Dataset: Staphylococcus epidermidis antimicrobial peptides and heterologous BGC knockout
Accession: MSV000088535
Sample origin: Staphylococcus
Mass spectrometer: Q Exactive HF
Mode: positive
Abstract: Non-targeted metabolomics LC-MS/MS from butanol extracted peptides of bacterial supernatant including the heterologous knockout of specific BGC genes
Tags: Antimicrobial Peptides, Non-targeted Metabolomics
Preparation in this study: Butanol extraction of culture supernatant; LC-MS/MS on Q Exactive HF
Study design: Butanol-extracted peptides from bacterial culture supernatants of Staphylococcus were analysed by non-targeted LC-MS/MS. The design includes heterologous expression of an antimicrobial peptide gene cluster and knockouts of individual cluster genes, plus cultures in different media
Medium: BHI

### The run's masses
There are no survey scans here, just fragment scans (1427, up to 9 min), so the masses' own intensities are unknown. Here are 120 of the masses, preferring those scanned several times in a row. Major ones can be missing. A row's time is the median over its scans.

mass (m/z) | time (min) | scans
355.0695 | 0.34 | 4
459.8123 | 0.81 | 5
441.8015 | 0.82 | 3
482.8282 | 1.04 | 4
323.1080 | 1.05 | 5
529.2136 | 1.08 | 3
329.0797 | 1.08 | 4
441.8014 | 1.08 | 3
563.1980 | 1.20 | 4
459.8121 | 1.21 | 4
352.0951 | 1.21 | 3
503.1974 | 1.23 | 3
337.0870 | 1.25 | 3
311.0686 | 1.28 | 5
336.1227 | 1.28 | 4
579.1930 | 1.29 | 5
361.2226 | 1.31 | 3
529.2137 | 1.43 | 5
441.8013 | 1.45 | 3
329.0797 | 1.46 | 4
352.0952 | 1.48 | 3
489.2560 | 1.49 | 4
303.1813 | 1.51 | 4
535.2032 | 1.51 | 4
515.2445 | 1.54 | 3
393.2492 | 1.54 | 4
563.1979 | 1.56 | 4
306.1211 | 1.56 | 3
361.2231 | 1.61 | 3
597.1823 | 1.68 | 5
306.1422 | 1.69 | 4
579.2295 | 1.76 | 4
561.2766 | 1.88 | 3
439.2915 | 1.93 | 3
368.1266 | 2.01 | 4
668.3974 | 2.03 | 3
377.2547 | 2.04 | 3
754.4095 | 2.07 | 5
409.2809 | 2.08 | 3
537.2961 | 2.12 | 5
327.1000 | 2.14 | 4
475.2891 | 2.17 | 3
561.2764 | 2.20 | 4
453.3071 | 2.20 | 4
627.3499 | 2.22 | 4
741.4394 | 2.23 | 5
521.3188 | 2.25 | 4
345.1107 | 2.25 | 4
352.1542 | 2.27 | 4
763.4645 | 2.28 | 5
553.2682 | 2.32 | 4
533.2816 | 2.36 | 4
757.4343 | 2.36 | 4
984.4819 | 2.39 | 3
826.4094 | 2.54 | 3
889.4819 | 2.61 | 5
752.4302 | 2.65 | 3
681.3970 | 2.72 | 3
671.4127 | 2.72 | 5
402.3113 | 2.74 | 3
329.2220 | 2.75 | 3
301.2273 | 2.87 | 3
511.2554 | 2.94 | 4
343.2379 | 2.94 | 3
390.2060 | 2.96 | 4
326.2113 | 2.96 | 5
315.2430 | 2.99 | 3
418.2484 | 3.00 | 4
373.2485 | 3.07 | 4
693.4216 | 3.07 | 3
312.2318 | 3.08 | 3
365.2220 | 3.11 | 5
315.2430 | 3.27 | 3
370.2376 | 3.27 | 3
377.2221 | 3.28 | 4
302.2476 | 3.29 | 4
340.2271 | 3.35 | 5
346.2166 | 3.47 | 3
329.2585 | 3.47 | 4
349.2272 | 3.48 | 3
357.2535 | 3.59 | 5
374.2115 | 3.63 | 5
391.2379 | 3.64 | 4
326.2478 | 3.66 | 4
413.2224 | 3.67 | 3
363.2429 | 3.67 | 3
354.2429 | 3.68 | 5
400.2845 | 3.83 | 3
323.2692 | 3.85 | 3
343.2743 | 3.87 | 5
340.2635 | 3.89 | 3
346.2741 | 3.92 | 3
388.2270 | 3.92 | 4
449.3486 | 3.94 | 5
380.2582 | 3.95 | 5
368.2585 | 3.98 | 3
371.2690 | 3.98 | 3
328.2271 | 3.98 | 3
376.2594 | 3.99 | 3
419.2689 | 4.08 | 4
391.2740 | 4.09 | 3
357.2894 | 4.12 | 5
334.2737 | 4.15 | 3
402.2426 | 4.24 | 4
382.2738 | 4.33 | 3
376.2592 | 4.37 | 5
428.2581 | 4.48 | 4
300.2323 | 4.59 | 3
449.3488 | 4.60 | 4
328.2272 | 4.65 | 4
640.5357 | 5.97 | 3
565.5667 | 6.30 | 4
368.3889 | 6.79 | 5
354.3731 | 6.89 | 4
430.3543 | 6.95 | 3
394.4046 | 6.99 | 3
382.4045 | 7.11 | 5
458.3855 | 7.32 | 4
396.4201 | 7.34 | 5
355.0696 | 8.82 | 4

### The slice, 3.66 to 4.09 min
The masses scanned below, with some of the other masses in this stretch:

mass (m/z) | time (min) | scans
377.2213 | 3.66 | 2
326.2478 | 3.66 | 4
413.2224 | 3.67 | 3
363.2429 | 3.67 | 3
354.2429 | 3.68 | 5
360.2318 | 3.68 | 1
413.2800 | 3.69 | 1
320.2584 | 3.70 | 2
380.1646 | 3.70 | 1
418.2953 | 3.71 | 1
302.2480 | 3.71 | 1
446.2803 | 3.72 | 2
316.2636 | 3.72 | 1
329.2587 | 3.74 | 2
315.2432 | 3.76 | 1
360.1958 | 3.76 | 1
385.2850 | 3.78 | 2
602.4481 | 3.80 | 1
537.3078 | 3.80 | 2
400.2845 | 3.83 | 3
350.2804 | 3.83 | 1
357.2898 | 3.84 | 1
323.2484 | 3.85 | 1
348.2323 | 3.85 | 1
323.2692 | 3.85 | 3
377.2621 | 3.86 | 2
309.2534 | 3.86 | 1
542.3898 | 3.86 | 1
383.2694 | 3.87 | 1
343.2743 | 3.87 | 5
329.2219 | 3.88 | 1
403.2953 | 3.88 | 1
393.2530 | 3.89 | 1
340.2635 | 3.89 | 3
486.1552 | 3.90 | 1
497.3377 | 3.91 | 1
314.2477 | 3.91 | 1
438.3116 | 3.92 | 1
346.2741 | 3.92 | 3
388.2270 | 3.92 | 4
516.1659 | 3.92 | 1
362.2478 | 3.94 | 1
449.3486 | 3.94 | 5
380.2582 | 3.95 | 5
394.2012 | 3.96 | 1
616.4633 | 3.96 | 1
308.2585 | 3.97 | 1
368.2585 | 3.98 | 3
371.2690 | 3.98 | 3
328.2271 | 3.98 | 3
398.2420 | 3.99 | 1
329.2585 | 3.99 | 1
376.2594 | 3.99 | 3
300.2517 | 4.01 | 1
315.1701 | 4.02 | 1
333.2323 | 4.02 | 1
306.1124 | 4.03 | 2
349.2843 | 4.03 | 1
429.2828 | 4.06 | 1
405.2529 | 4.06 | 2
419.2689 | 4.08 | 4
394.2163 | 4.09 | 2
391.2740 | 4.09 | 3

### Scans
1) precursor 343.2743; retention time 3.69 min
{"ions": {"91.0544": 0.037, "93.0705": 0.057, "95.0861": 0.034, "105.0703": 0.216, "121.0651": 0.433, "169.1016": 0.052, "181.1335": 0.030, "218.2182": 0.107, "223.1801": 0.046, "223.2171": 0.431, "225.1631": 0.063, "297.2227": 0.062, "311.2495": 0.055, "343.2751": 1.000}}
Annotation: Composition C22H35N2O+; not identified further. Confidence 0.99.
Peak formulas, by exact mass:
343.2751 precursor
311.2495 C21H31N2+
297.2227 C21H29O+
223.2171 C14H27N2+
223.1801 C13H23N2O+
181.1335 C10H17N2O+
169.1016 C13H13+
121.0651 C8H9O+
105.0703 C8H9+
95.0861 C7H11+
93.0705 C7H9+
91.0544 C7H7+

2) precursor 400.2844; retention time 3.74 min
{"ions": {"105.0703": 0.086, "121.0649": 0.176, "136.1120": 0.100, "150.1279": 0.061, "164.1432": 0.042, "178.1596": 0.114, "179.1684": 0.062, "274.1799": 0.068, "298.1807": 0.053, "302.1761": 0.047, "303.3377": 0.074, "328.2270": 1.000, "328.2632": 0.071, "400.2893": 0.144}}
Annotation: Composition C25H38NO3+; not identified further.

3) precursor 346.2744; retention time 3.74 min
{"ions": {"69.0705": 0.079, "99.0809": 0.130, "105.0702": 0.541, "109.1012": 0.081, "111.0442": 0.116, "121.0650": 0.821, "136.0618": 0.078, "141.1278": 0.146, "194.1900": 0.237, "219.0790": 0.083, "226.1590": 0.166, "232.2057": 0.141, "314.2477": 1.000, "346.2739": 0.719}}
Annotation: Ion C22H36NO2+, likely [M+H]+ of C22H35NO2; structure open. Confidence 0.73.
Peak formulas, by exact mass:
346.2739 precursor
314.2477 C21H32NO+
232.2057 C16H26N+
194.1900 C13H24N+
141.1278 C9H17O+
121.0650 C8H9O+
111.0442 C6H7O2+
109.1012 C8H13+
105.0702 C8H9+
99.0809 C6H11O+
69.0705 C5H9+

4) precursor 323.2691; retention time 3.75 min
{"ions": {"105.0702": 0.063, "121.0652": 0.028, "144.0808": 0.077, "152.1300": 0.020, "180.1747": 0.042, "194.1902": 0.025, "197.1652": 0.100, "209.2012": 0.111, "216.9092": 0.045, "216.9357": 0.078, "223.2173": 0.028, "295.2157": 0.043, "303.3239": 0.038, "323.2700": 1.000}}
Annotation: Best ion formula, uncertain: C19H35N2O2+. A better scan would help confirm this. Confidence 0.72.
Peak formulas, by exact mass:
323.2700 precursor
223.2173 C14H27N2+
209.2012 C13H25N2+
197.1652 C11H21N2O+
194.1902 C13H24N+
180.1747 C12H22N+
144.0808 C10H10N+
121.0652 C8H9O+
105.0702 C8H9+

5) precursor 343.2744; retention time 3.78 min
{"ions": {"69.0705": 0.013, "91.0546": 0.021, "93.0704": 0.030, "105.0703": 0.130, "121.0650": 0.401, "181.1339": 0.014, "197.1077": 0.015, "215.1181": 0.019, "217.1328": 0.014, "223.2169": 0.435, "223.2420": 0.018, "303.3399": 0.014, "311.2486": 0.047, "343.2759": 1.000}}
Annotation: Composition C22H35N2O+; not identified further. Confidence 0.99.
Peak formulas, by exact mass:
343.2759 precursor
311.2486 C21H31N2+
223.2420 C16H31+
223.2169 C14H27N2+
215.1181 C13H15N2O+
121.0650 C8H9O+
105.0703 C8H9+
93.0704 C7H9+
91.0546 C7H7+

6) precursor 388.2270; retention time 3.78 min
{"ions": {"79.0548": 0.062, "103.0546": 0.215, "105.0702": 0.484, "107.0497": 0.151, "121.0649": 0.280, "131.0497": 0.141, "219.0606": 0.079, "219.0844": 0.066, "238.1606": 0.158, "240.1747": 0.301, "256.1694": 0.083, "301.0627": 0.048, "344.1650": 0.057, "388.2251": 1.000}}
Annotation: Ranked ion formulas (unconfirmed): C26H30NO2+ 0.87. Under C26H30NO2+: peaks explained: 344.1650 C23H22NO2+, 256.1694 C17H22NO+, 240.1747 C17H22N+, 238.1606 C17H20N+, 131.0497 C9H7O+, 121.0649 C8H9O+, 107.0497 C7H7O+, 105.0702 C8H9+, 103.0546 C8H7+, 79.0548 C6H7+.

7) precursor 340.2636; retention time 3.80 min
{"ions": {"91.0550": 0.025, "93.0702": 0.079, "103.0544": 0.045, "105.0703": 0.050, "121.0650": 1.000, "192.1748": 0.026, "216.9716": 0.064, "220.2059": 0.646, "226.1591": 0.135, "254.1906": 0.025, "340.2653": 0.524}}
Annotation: Ion C23H34NO+, likely [M+H]+ of C23H33NO; structure open. Confidence 0.86.
Candidates for C23H33NO [M+H]+, with the chance of each:
Oc1ccc(CCNCCCCCCCCCc2ccccc2)cc1 (in silico) (0.11)
CCCCCCCN(CCc1ccccc1)CCc1ccc(O)cc1 (in silico) (0.03)
something else (0.86)
Peak formulas, by exact mass:
340.2653 precursor
226.1591 C16H20N+
220.2059 C15H26N+
121.0650 C8H9O+
105.0703 C8H9+
103.0544 C8H7+
93.0702 C7H9+

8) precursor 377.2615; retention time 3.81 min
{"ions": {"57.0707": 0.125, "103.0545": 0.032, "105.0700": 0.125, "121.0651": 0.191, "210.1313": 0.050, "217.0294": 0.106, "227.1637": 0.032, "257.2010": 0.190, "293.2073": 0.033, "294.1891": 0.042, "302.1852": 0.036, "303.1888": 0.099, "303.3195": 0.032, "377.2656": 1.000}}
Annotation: Low-mass fragments fit 121.0651 C8H9O+, 105.0700 C8H9+, 103.0545 C8H7+.

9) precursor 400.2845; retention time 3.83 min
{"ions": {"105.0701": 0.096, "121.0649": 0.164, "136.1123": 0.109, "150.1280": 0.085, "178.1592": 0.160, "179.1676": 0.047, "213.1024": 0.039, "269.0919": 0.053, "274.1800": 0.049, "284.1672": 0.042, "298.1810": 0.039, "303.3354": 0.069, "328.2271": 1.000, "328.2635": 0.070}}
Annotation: Composition C25H38NO3+; not identified further. Confidence 0.98.
Peak formulas, by exact mass:
328.2635 C22H34NO+
328.2271 C21H30NO2+
274.1800 C17H24NO2+
178.1592 C12H20N+
150.1280 C10H16N+
136.1123 C9H14N+
121.0649 C8H9O+
105.0701 C8H9+

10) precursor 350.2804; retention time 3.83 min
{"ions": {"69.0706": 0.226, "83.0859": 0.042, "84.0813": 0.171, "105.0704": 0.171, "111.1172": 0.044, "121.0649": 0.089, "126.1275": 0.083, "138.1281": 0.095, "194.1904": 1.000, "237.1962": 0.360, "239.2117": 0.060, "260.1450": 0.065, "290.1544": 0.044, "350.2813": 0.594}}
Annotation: Ion C20H36N3O2+, likely [M+H]+ of C20H35N3O2; structure open. Confidence 0.83.
Peak formulas, by exact mass:
350.2813 precursor
239.2117 C14H27N2O+
237.1962 C14H25N2O+
194.1904 C13H24N+
138.1281 C9H16N+
126.1275 C8H16N+
121.0649 C8H9O+
111.1172 C8H15+
105.0704 C8H9+
84.0813 C5H10N+
83.0859 C6H11+
69.0706 C5H9+

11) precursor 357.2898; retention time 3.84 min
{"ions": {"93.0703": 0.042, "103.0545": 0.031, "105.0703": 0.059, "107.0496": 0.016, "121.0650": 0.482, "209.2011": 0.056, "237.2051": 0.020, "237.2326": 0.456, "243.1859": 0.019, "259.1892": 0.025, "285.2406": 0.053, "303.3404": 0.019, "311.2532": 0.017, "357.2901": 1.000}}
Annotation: Appears at about the same time as scan 7, and the two masses fit one molecule, C23H33NO, as [M+H]+ there and [M+NH4]+ here. That would make the ion C23H37N2O+.
Peak formulas, by exact mass:
357.2901 precursor
237.2326 C15H29N2+
209.2011 C13H25N2+
121.0650 C8H9O+
105.0703 C8H9+
103.0545 C8H7+
93.0703 C7H9+

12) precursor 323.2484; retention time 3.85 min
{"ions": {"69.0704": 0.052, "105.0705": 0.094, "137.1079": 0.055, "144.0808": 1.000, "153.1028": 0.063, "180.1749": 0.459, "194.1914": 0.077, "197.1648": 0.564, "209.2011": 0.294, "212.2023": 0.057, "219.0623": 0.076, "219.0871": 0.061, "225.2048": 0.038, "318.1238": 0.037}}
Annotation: Best ion formula, uncertain: C22H31N2+. Confidence 0.68.
Peak formulas, by exact mass:
209.2011 C13H25N2+
194.1914 C13H24N+
180.1749 C12H22N+
144.0808 C10H10N+
137.1079 C8H13N2+
105.0705 C8H9+
69.0704 C5H9+

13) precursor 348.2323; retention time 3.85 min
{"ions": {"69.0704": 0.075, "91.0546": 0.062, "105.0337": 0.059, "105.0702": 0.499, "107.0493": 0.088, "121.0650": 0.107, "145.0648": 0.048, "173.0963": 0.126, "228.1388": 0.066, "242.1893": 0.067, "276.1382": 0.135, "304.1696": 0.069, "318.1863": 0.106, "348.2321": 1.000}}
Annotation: Ion C24H30NO+, likely [M+H]+ of C24H29NO; structure open. Confidence 0.82.
Peak formulas, by exact mass:
348.2321 precursor
318.1863 C22H24NO+
304.1696 C21H22NO+
276.1382 C19H18NO+
228.1388 C15H18NO+
173.0963 C12H13O+
145.0648 C10H9O+
121.0650 C8H9O+
107.0493 C7H7O+
105.0702 C8H9+
105.0337 C7H5O+
91.0546 C7H7+
69.0704 C5H9+

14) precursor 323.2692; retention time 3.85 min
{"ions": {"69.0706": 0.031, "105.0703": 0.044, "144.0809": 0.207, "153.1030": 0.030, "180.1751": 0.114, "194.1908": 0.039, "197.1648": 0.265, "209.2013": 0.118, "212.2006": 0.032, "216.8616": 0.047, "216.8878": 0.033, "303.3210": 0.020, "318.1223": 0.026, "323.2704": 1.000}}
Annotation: Best ion formula, uncertain: C19H35N2O2+. Confidence 0.88.
Peak formulas, by exact mass:
323.2704 precursor
212.2006 C13H26NO+
209.2013 C13H25N2+
197.1648 C11H21N2O+
194.1908 C13H24N+
180.1751 C12H22N+
153.1030 C8H13N2O+
144.0809 C10H10N+
105.0703 C8H9+
69.0706 C5H9+

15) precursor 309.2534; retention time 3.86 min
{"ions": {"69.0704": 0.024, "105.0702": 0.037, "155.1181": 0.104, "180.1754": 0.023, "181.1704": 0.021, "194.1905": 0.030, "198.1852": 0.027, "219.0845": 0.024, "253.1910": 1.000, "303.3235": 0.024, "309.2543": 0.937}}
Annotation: Ion C18H33N2O2+, likely [M+H]+ of C18H32N2O2; structure open. Confidence 0.72.
Candidates for C18H32N2O2 [M+H]+, with the chance of each:
CCCC12CN3CC(C)(CN(C1)C31CCOC(C)(C)C1)C2O (0.11)
something else (0.89)
Peak formulas, by exact mass:
309.2543 precursor
253.1910 C14H25N2O2+
155.1181 C8H15N2O+

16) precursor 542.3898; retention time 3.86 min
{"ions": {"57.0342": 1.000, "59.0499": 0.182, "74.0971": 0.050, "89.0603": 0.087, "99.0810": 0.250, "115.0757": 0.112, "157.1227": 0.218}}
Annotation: Ion C26H56NO10+, likely [M+NH4]+ of C26H52O10; structure open. Confidence 0.96.
Candidates for C26H52O10 [M+NH4]+, with the chance of each:
C=CCOCC(C)OCC(C)OCC(C)OCC(C)OCC(C)OCCOCCOCCOCCO (in silico) (0.16)
C=CCOC(C)COC(C)COC(C)COC(C)COC(C)COCCOCCOCCOCCO (in silico) (0.03)
something else (0.81)
Peak formulas, by exact mass:
157.1227 C9H17O2+
115.0757 C6H11O2+
99.0810 C6H11O+
89.0603 C4H9O2+
59.0499 C3H7O+
57.0342 C3H5O+

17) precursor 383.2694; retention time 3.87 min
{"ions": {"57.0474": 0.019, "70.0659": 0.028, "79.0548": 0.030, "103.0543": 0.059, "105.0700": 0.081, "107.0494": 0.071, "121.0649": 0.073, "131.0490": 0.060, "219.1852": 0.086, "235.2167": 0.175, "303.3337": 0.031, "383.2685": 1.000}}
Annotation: Best ion formula, uncertain: C24H35N2O2+. Confidence 0.77.
Peak formulas, by exact mass:
383.2685 precursor
235.2167 C15H27N2+
219.1852 C14H23N2+
131.0490 C9H7O+
121.0649 C8H9O+
107.0494 C7H7O+
105.0700 C8H9+
103.0543 C8H7+
79.0548 C6H7+
70.0659 C4H8N+

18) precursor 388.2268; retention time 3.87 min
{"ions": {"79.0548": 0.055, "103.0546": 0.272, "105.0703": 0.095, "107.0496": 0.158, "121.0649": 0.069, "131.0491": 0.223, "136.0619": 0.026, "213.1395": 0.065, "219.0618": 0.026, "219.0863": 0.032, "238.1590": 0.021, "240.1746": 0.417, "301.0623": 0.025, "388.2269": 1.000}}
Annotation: Best ion formula, uncertain: C26H30NO2+. Confidence 0.66.
Peak formulas, by exact mass:
388.2269 precursor
240.1746 C17H22N+
238.1590 C17H20N+
131.0491 C9H7O+
121.0649 C8H9O+
107.0496 C7H7O+
105.0703 C8H9+
103.0546 C8H7+
79.0548 C6H7+

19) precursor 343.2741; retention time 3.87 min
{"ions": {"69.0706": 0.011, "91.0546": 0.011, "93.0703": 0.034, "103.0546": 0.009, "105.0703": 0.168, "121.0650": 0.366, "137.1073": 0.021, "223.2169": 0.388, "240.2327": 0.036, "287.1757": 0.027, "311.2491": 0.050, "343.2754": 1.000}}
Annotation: Composition C22H35N2O+; not identified further. Confidence 0.99.
Peak formulas, by exact mass:
343.2754 precursor
311.2491 C21H31N2+
240.2327 C15H30NO+
223.2169 C14H27N2+
137.1073 C8H13N2+
121.0650 C8H9O+
105.0703 C8H9+
93.0703 C7H9+

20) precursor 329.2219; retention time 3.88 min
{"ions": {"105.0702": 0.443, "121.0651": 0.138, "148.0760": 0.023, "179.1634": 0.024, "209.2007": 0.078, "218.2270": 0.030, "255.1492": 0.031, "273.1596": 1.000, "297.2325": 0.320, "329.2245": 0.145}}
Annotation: Best ion formula, uncertain: C20H29N2O2+. Confidence 0.55.
Peak formulas, by exact mass:
329.2245 precursor
273.1596 C16H21N2O2+
121.0651 C8H9O+
105.0702 C8H9+

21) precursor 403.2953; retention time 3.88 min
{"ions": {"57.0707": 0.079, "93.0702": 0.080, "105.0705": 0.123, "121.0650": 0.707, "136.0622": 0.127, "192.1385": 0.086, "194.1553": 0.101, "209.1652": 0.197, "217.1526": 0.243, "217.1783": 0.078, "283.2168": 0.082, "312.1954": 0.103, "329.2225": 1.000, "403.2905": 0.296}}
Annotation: Best ion formula, uncertain: C24H39N2O3+. Confidence 0.66.
Peak formulas, by exact mass:
329.2225 C20H29N2O2+
283.2168 C19H27N2+
209.1652 C12H21N2O+
194.1553 C12H20NO+
192.1385 C12H18NO+
121.0650 C8H9O+
105.0705 C8H9+
93.0702 C7H9+
57.0707 C4H9+

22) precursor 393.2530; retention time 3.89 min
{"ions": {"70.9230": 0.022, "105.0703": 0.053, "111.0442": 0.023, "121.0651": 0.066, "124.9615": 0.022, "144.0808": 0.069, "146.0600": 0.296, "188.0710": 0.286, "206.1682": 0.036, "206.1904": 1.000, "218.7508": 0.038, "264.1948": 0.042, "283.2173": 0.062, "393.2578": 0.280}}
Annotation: Composition C25H33N2O2+; not identified further. Confidence 0.99.
Peak formulas, by exact mass:
393.2578 precursor
283.2173 C19H27N2+
206.1904 C14H24N+
188.0710 C11H10NO2+
146.0600 C9H8NO+
144.0808 C10H10N+
121.0651 C8H9O+
105.0703 C8H9+

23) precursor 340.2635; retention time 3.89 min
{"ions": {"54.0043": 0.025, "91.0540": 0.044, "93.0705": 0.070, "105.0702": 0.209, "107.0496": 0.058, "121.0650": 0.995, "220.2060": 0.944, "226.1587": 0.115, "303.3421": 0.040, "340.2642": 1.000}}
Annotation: Ion C23H34NO+, likely [M+H]+ of C23H33NO; structure open. Confidence 0.86.
Candidates for C23H33NO [M+H]+, with the chance of each:
Oc1ccc(CCNCCCCCCCCCc2ccccc2)cc1 (in silico) (0.11)
CCCCCCCN(CCc1ccccc1)CCc1ccc(O)cc1 (in silico) (0.03)
something else (0.86)
Peak formulas, by exact mass:
340.2642 precursor
226.1587 C16H20N+
220.2060 C15H26N+
121.0650 C8H9O+
107.0496 C7H7O+
105.0702 C8H9+
93.0705 C7H9+
91.0540 C7H7+

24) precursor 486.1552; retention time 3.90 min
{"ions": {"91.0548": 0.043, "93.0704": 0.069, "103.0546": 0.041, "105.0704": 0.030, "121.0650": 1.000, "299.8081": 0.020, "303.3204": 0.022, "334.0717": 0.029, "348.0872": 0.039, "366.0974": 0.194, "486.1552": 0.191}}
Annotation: Ion C28H24NO7+, likely [M+H]+ of C28H23NO7; structure open. Confidence 0.98.
Candidates for C28H23NO7 [M+H]+, with the chance of each:
COc1cc(-c2c3c(cc4cc(OC)c(O)cc24)C(=O)N(CCc2ccc(O)cc2)C3=O)ccc1O (0.43)
something else (0.57)
Peak formulas, by exact mass:
486.1552 precursor
366.0974 C20H16NO6+
121.0650 C8H9O+
103.0546 C8H7+
93.0704 C7H9+
91.0548 C7H7+

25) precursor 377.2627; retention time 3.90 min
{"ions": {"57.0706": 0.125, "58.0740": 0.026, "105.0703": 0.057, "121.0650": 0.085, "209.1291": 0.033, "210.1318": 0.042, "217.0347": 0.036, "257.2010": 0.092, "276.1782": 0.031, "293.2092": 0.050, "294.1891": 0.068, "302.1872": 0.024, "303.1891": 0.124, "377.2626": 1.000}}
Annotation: Composition C21H34N3O3+; not identified further. The selected precursor is its M+1 isotope peak.

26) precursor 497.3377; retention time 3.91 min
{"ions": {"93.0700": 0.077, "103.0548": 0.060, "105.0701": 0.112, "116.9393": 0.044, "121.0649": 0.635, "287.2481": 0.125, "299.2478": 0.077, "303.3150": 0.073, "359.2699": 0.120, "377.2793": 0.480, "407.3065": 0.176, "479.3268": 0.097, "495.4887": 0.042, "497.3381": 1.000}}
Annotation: Best ion formula, uncertain: C30H45N2O4+. Confidence 0.66.
Peak formulas, by exact mass:
497.3381 precursor
479.3268 C30H43N2O3+
407.3065 C27H39N2O+
359.2699 C22H35N2O2+
287.2481 C19H31N2+
121.0649 C8H9O+
105.0701 C8H9+
103.0548 C8H7+
93.0700 C7H9+

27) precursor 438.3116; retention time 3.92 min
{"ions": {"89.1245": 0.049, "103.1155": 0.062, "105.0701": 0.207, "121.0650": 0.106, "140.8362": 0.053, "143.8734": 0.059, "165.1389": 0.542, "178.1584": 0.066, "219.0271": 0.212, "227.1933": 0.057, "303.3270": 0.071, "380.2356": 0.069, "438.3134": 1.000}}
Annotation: Ion C27H40N3O2+, likely [M+H]+ of C27H39N3O2; structure open. Confidence 0.81.
Peak formulas, by exact mass:
438.3134 precursor
165.1389 C10H17N2+
121.0650 C8H9O+
105.0701 C8H9+

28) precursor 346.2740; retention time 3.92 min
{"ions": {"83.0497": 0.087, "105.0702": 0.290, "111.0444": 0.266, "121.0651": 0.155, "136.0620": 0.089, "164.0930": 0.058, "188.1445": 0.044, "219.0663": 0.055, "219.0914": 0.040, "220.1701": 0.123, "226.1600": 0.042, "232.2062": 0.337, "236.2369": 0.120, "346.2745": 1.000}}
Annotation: Composition C22H36NO2+; not identified further. Confidence 0.98.
Peak formulas, by exact mass:
346.2745 precursor
232.2062 C16H26N+
220.1701 C14H22NO+
188.1445 C13H18N+
121.0651 C8H9O+
111.0444 C6H7O2+
105.0702 C8H9+
83.0497 C5H7O+

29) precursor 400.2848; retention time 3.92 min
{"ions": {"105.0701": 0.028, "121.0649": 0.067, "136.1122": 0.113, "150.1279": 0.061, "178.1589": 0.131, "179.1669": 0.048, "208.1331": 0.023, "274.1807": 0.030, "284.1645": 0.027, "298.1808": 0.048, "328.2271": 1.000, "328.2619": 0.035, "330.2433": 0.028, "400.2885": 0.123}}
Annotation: Composition C25H38NO3+; not identified further. Confidence 0.98.
Peak formulas, by exact mass:
400.2885 precursor
328.2271 C21H30NO2+
298.1808 C19H24NO2+
178.1589 C12H20N+
150.1279 C10H16N+
136.1122 C9H14N+
121.0649 C8H9O+

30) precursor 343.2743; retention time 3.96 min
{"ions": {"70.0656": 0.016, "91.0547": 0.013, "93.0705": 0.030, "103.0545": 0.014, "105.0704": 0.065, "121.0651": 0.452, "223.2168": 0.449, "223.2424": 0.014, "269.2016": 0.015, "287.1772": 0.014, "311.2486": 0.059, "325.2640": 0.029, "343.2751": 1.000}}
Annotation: Composition C22H35N2O+; not identified further. Confidence 0.99.
Peak formulas, by exact mass:
343.2751 precursor
325.2640 C22H33N2+
311.2486 C21H31N2+
223.2168 C14H27N2+
121.0651 C8H9O+
105.0704 C8H9+
93.0705 C7H9+

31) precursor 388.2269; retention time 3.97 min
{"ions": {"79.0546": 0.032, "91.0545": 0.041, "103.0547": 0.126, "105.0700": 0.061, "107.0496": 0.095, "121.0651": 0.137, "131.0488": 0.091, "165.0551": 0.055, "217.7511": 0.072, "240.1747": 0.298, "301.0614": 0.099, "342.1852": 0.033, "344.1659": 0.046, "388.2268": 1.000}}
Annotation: Best ion formula, uncertain: C26H30NO2+. Confidence 0.66.
Peak formulas, by exact mass:
388.2268 precursor
344.1659 C23H22NO2+
342.1852 C24H24NO+
240.1747 C17H22N+
131.0488 C9H7O+
121.0651 C8H9O+
107.0496 C7H7O+
105.0700 C8H9+
103.0547 C8H7+
91.0545 C7H7+
79.0546 C6H7+

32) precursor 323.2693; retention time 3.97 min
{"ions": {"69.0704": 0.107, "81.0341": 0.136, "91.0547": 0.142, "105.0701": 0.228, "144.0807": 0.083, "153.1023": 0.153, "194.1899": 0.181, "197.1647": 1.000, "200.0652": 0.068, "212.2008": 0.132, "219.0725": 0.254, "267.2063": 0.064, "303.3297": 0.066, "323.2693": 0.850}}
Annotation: Composition C19H35N2O2+; not identified further. Confidence 0.90.
Peak formulas, by exact mass:
323.2693 precursor
212.2008 C13H26NO+
197.1647 C11H21N2O+
194.1899 C13H24N+
153.1023 C8H13N2O+
144.0807 C10H10N+
105.0701 C8H9+
91.0547 C7H7+
81.0341 C5H5O+
69.0704 C5H9+

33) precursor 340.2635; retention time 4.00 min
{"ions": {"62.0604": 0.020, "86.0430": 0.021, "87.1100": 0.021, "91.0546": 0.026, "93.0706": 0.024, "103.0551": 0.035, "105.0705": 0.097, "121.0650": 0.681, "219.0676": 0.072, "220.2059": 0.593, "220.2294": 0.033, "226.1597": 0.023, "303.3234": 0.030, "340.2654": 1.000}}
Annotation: Ion C23H34NO+, likely [M+H]+ of C23H33NO; structure open. Confidence 0.84.
Candidates for C23H33NO [M+H]+, with the chance of each:
Oc1ccc(CCNCCCCCCCCCc2ccccc2)cc1 (in silico) (0.11)
CCCCCCCN(CCc1ccccc1)CCc1ccc(O)cc1 (in silico) (0.03)
something else (0.86)
Peak formulas, by exact mass:
340.2654 precursor
220.2059 C15H26N+
121.0650 C8H9O+
105.0705 C8H9+
103.0551 C8H7+

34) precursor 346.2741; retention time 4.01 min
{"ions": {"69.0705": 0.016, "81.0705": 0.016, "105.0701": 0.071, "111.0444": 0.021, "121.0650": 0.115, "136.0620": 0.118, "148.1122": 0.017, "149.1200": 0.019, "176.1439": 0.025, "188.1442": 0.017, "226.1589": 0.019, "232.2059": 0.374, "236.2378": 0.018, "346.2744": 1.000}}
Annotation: Ion C22H36NO2+, likely [M+H]+ of C22H35NO2; structure open. Confidence 0.81.
Candidates for C22H35NO2 [M+H]+, with the chance of each:
Secoverine, CCN(CCCC(=O)C1CCCCC1)C(C)Cc1ccc(OC)cc1 (0.10)
something else (0.90)
Peak formulas, by exact mass:
346.2744 precursor
236.2378 C16H30N+
232.2059 C16H26N+
188.1442 C13H18N+
176.1439 C12H18N+
148.1122 C10H14N+
121.0650 C8H9O+
111.0444 C6H7O2+
105.0701 C8H9+
81.0705 C6H9+
69.0705 C5H9+

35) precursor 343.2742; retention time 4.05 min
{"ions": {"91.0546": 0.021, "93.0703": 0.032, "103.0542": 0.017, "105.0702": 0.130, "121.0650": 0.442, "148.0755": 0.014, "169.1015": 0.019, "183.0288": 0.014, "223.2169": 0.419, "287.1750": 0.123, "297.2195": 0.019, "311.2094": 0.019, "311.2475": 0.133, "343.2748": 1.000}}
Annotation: Composition C22H35N2O+; not identified further. Confidence 0.99.
Peak formulas, by exact mass:
343.2748 precursor
223.2169 C14H27N2+
169.1015 C13H13+
121.0650 C8H9O+
105.0702 C8H9+
93.0703 C7H9+
91.0546 C7H7+

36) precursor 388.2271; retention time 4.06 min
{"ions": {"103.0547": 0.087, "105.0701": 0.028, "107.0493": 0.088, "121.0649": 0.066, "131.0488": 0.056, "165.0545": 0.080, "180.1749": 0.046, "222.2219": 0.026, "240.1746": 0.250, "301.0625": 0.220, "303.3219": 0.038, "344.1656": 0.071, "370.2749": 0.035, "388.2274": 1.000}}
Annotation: Best ion formula, uncertain: C26H30NO2+. Confidence 0.66.
Peak formulas, by exact mass:
388.2274 precursor
344.1656 C23H22NO2+
240.1746 C17H22N+
180.1749 C12H22N+
131.0488 C9H7O+
121.0649 C8H9O+
107.0493 C7H7O+
105.0701 C8H9+
103.0547 C8H7+

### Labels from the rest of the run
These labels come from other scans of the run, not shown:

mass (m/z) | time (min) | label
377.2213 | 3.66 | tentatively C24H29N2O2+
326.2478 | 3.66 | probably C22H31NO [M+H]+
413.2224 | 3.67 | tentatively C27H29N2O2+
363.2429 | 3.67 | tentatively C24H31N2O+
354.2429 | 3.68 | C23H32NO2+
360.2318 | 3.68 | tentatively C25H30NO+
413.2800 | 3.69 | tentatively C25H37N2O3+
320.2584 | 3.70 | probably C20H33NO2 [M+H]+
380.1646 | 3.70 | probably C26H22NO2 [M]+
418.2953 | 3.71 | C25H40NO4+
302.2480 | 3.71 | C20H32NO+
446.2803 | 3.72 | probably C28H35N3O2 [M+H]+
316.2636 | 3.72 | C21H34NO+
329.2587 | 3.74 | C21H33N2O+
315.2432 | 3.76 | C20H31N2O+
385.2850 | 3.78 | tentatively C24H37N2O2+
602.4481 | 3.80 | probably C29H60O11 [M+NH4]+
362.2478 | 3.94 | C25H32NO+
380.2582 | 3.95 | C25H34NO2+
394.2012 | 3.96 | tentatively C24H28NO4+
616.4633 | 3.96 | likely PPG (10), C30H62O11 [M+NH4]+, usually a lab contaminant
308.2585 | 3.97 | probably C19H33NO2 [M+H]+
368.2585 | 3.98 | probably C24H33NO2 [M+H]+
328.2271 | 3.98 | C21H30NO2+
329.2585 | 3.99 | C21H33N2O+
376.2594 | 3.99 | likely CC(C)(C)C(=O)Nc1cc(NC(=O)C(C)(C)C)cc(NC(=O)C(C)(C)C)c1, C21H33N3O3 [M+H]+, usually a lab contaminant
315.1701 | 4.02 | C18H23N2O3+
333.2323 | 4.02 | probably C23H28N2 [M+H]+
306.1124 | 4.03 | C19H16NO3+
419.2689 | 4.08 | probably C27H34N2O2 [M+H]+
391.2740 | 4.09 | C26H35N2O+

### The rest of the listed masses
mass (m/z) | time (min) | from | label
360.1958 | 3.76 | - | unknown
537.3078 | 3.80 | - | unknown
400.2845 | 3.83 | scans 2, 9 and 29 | probably C25H38NO3+
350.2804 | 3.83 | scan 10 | probably C20H35N3O2 [M+H]+
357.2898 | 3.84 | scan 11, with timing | probably [M+NH4]+ of the molecule that gives 340.2635 (C23H33NO)
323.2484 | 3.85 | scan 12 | tentatively C22H31N2+
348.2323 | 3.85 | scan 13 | probably C24H29NO [M+H]+
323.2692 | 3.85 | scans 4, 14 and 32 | tentatively C19H35N2O2+
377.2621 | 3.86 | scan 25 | perhaps an isotope peak of C21H34N3O3+
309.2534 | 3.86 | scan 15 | probably C18H32N2O2 [M+H]+
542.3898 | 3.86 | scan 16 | probably C26H52O10 [M+NH4]+
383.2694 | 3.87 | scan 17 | tentatively C24H35N2O2+
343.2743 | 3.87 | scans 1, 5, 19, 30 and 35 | C22H35N2O+
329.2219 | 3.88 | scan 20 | tentatively C20H29N2O2+
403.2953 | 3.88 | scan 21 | tentatively C24H39N2O3+
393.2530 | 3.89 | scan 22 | C25H33N2O2+
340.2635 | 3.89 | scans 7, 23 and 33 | probably C23H33NO [M+H]+
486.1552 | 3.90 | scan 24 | probably C28H23NO7 [M+H]+
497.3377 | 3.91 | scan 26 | tentatively C30H45N2O4+
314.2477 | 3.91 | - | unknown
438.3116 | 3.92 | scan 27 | probably C27H39N3O2 [M+H]+
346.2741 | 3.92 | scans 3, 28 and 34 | probably C22H35NO2 [M+H]+
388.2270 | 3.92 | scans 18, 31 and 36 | tentatively C26H30NO2+
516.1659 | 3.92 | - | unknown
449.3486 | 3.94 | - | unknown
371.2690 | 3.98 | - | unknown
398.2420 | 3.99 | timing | probably [M+Na]+ of the molecule that gives 376.2594 (C21H33N3O3), usually a lab contaminant
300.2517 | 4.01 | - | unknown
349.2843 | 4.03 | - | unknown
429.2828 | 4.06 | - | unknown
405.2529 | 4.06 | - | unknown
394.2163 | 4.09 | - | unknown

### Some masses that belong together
- At 3.89 min, 2 masses probably come from one molecule, C23H33NO: 340.2635 [M+H]+ and 357.2898 [M+NH4]+.
- At 3.99 min, 2 masses probably come from one molecule, likely CC(C)(C)C(=O)Nc1cc(NC(=O)C(C)(C)C)cc(NC(=O)C(C)(C)C)c1 (C21H33N3O3), usually a lab contaminant: 376.2594 [M+H]+ and 398.2420 [M+Na]+.